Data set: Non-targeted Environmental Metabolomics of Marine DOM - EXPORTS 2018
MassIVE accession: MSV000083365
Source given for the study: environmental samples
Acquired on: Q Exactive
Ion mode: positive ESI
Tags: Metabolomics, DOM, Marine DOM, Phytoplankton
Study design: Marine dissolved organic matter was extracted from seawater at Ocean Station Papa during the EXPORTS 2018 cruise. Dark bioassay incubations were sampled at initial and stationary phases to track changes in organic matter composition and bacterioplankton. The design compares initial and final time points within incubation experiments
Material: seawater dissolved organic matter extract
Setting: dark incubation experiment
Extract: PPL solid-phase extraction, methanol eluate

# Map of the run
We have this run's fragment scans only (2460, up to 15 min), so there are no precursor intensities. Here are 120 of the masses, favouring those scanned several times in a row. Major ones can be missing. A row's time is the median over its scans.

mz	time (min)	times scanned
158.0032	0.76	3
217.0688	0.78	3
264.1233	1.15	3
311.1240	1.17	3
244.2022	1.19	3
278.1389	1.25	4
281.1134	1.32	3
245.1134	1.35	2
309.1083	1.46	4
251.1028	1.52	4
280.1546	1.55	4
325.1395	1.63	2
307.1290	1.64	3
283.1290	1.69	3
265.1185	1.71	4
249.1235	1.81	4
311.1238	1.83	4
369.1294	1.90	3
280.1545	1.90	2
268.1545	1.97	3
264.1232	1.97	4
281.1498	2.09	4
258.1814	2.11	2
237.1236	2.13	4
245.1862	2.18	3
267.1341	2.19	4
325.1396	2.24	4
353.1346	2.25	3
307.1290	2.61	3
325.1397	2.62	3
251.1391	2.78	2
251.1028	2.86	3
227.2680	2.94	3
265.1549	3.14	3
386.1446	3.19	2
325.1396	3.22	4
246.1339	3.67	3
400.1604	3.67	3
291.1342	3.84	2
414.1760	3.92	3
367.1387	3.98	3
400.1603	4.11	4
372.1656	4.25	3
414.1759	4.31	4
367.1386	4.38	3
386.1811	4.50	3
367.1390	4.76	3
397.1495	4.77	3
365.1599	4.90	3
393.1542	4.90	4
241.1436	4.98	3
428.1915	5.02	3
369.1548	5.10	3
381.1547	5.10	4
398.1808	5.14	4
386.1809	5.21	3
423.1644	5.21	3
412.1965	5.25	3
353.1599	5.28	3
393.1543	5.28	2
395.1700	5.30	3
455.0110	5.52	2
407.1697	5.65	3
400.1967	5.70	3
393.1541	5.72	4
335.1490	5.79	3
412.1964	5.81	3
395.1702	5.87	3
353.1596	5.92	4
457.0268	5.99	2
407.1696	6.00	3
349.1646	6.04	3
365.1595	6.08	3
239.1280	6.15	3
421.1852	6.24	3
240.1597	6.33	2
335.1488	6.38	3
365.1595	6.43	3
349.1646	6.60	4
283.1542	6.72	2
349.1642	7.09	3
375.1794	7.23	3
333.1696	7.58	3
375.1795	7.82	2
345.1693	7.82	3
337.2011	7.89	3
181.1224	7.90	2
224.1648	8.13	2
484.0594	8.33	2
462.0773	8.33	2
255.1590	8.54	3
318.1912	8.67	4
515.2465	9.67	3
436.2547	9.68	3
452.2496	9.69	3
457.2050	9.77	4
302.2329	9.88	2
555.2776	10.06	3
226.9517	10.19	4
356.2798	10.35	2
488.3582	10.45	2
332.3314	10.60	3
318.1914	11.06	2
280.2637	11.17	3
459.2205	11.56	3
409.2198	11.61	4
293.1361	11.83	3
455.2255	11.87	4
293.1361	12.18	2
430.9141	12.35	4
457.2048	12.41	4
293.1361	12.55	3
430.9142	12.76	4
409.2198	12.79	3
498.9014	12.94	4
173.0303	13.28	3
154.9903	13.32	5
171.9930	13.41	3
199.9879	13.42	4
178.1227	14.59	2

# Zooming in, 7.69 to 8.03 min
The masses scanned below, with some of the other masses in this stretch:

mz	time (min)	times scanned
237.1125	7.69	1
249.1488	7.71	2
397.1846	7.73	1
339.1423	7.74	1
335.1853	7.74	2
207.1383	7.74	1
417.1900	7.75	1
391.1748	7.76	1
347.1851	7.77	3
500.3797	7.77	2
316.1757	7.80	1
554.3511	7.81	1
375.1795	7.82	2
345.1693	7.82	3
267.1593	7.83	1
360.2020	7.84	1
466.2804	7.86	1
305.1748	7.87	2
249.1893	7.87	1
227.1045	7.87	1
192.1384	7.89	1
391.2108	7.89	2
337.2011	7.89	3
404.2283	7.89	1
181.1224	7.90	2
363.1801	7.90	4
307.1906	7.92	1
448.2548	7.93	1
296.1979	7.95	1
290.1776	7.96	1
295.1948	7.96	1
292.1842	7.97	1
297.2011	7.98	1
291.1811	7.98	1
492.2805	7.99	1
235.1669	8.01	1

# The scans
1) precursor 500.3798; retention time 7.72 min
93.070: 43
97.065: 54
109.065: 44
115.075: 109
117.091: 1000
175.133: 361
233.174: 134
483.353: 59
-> [M+NH4]+ of C24H50O9, probably PPG (8), CC(O)COC(C)COC(C)COC(C)COC(C)COC(C)COC(C)COC(C)CO. Likely class: Organooxygen compounds.
Candidates for C24H50O9 [M+NH4]+, with the chance of each:
- 73% PPG (8), CC(O)COC(C)COC(C)COC(C)COC(C)COC(C)COC(C)COC(C)CO
- 5% OCCCOCCCOCCCOCCCOCCCOCCCOCCCOCCCO
- 4% CC(O)COC(C)COC(C)COC(C)COCC(C)OCC(C)OCC(C)OCC(C)O
- 18% none of these

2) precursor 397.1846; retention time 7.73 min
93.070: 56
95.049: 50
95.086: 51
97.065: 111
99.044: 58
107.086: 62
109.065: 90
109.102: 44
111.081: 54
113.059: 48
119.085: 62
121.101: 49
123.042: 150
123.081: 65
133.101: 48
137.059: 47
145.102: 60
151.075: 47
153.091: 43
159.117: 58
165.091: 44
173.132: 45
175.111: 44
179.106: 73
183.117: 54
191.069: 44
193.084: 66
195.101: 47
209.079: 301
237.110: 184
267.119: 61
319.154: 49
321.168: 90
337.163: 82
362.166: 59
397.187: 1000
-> Mass differences fit C2H4O2 to 337.163. By mass alone: 145.102 C11H13+, 119.085 C9H11+, 109.065 C7H9O+, 107.086 C8H11+, 97.065 C6H9O+. No formula scored well. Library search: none.

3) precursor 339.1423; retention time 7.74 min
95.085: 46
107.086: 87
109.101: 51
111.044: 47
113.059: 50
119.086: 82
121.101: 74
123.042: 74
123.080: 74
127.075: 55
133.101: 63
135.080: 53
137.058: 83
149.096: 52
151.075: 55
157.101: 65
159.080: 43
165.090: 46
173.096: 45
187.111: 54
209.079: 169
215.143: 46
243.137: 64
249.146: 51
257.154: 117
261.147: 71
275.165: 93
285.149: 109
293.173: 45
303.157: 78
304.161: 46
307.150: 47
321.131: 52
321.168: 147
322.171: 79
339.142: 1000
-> Mass differences fit H2O to 321.131, C6H12O6 to 159.080. Tentative composition C15H24NaO7+. A better scan would help confirm this.

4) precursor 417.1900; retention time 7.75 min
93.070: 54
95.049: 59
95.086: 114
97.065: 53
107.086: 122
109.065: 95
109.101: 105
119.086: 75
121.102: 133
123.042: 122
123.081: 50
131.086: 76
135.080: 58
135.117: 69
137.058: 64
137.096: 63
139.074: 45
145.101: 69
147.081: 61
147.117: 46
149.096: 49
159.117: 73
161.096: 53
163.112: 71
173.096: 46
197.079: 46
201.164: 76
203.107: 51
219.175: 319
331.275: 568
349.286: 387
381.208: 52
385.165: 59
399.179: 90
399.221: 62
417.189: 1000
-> Mass differences fit H2O to 399.179. Tentative composition C23H29O7+. Another ion of the same compound would help confirm this.

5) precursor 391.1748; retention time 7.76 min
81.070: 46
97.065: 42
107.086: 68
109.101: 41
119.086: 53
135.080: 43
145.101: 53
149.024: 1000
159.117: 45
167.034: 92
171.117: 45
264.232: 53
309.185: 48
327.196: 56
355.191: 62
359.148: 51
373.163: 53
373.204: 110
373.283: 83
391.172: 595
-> Tentative formulas, best first: C21H27O7+, score 0.87. The first would be C21H26O7 as [M+H]+. If C21H27O7+: assigned ions: 167.034 C8H7O4+, 149.024 C8H5O3+, 145.101 C11H13+, 107.086 C8H11+. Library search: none.

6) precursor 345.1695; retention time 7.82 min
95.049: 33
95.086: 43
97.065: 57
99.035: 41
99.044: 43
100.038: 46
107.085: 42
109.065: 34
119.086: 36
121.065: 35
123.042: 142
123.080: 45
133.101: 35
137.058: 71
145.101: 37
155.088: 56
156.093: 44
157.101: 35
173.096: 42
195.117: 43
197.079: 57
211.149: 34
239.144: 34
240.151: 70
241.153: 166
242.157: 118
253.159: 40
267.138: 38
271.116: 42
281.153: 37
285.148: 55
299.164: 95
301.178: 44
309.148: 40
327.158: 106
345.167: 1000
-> Mass differences fit H2O to 327.158, 2 H2O to 309.148, CH2O2 to 299.164, C2H4O2 to 285.148. By mass alone: 145.101 C11H13+, 107.085 C8H11+, 99.044 C5H7O2+, 97.065 C6H9O+, 95.086 C7H11+. No formula scored well. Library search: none.

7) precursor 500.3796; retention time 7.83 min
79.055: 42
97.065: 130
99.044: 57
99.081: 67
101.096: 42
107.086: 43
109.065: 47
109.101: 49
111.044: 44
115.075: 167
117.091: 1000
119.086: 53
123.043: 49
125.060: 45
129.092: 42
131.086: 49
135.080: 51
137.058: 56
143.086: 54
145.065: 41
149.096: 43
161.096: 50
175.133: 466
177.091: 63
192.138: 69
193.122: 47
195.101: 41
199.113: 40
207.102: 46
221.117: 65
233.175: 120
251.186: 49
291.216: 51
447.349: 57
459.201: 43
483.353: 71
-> [M+NH4]+ of C24H50O9, probably PPG (8), CC(O)COC(C)COC(C)COC(C)COC(C)COC(C)COC(C)COC(C)CO. Likely class: Organooxygen compounds.
Candidates for C24H50O9 [M+NH4]+, with the chance of each:
- 72% PPG (8), CC(O)COC(C)COC(C)COC(C)COC(C)COC(C)COC(C)COC(C)CO
- 5% OCCCOCCCOCCCOCCCOCCCOCCCOCCCOCCCO
- 4% CC(O)COC(C)COC(C)COC(C)COCC(C)OCC(C)OCC(C)OCC(C)O
- 19% none of these

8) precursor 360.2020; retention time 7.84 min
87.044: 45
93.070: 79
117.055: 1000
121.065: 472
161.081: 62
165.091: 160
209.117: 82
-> [M+NH4]+ of C17H26O7, probably COC(=O)COCCOCCOCCOCCOc1ccccc1. Likely class: Phenol ethers.
Candidates for C17H26O7 [M+NH4]+, with the chance of each:
- 72% COC(=O)COCCOCCOCCOCCOc1ccccc1
- 28% none of these

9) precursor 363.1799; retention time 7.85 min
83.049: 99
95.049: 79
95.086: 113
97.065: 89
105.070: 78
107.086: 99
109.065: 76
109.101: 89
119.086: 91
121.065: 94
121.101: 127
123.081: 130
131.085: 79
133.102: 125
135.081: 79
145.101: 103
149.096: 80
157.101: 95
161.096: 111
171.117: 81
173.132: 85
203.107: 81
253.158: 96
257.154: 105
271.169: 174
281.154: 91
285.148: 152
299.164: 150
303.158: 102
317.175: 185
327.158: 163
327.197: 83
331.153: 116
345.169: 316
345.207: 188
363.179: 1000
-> Mass differences fit H2O to 345.169, 2 H2O to 327.158, CH2O2 to 317.175, CH2O2 + H2O to 299.164. Likely formula C20H26O6 ([M+H]+, ion C20H27O6+).

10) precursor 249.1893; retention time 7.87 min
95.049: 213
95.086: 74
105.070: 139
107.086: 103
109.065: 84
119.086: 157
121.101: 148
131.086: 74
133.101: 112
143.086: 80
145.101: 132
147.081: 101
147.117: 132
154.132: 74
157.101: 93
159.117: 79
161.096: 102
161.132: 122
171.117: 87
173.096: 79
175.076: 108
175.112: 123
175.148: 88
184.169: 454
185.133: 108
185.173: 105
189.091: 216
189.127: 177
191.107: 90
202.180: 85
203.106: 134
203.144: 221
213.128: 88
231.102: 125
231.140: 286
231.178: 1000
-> Mass differences fit H2O to 231.178. No formula scored well. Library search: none.

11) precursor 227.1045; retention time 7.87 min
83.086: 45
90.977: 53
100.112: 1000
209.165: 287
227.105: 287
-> The ion is C13H16NaO2+. Another ion of the same compound would help confirm this. Much of the strong signal is not assigned to this ion.

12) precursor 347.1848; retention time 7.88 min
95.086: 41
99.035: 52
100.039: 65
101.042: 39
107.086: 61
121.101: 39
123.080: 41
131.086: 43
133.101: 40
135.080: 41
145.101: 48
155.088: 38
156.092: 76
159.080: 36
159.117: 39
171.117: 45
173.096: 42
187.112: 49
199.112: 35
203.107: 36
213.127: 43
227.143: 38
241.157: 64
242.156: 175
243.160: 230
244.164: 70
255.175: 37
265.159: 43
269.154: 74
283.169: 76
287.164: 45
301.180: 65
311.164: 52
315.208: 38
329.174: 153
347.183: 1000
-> Mass differences fit H2O to 329.174, 2 H2O to 311.164, CH2O2 to 301.180, CH2O2 + H2O to 283.169. By mass alone: 171.117 C13H15+, 145.101 C11H13+, 131.086 C10H11+, 107.086 C8H11+, 95.086 C7H11+. No formula scored well. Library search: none.

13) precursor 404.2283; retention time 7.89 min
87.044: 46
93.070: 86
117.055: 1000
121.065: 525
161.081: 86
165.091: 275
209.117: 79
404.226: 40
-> [M+NH4]+ of C19H30O8; best candidate, uncertain: COC(=O)COCCOCCOCCOCCOCCOc1ccccc1. Likely class: Phenol ethers.
Candidates for C19H30O8 [M+NH4]+, with the chance of each:
- 69% COC(=O)COCCOCCOCCOCCOCCOc1ccccc1
- 31% none of these

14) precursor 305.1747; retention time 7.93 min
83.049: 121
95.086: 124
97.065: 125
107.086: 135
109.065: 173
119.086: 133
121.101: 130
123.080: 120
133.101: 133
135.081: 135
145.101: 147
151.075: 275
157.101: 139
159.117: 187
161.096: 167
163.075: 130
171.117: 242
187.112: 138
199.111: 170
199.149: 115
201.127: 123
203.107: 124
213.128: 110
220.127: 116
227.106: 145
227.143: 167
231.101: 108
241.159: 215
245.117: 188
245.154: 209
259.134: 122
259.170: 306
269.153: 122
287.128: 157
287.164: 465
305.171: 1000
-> Mass differences fit H2O to 287.164, CH2O2 to 259.170, C2H4O2 to 245.154, CH2O2 + H2O to 241.159. By mass alone: 171.117 C13H15+, 159.117 C12H15+, 151.075 C9H11O2+, 145.101 C11H13+, 109.065 C7H9O+. No formula scored well. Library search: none.

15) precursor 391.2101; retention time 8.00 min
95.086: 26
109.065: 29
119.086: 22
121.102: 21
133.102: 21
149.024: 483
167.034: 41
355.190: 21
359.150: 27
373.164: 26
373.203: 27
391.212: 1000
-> Likely formula C22H30O6 ([M+H]+, ion C22H31O6+).

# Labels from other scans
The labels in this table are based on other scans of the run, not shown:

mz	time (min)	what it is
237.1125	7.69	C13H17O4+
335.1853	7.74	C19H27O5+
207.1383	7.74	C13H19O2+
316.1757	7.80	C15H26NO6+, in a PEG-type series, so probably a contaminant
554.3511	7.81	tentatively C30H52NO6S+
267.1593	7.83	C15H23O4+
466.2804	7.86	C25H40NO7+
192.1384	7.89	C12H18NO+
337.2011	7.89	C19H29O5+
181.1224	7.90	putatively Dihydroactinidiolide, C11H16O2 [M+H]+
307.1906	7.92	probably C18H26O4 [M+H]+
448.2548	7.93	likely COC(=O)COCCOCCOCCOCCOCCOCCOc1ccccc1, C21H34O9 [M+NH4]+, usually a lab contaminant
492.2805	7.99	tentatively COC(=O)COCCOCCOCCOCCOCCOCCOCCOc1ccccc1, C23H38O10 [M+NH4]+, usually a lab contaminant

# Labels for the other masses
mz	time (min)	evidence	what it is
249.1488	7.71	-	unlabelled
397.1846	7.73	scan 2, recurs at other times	unlabelled (perhaps background, or a peak's tail)
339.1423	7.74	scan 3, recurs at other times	tentatively C15H24NaO7+ (perhaps background, or a peak's tail)
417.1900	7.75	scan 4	tentatively C23H29O7+
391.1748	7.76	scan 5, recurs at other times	unlabelled (perhaps background, or a peak's tail)
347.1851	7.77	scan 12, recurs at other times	unlabelled (perhaps background, or a peak's tail)
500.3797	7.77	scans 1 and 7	likely PPG (8), C24H50O9 [M+NH4]+, usually a lab contaminant
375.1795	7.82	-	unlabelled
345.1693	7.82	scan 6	unlabelled
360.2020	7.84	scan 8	likely COC(=O)COCCOCCOCCOCCOc1ccccc1, C17H26O7 [M+NH4]+, usually a lab contaminant
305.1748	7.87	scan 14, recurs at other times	unlabelled (perhaps background, or a peak's tail)
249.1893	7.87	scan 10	unlabelled
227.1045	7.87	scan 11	probably C13H16NaO2+ (the spectrum may be mixed)
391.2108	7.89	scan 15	probably C22H30O6 [M+H]+
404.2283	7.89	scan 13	tentatively COC(=O)COCCOCCOCCOCCOCCOc1ccccc1, C19H30O8 [M+NH4]+, usually a lab contaminant
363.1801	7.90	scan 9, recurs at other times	probably C20H26O6 [M+H]+ (perhaps background, or a peak's tail)
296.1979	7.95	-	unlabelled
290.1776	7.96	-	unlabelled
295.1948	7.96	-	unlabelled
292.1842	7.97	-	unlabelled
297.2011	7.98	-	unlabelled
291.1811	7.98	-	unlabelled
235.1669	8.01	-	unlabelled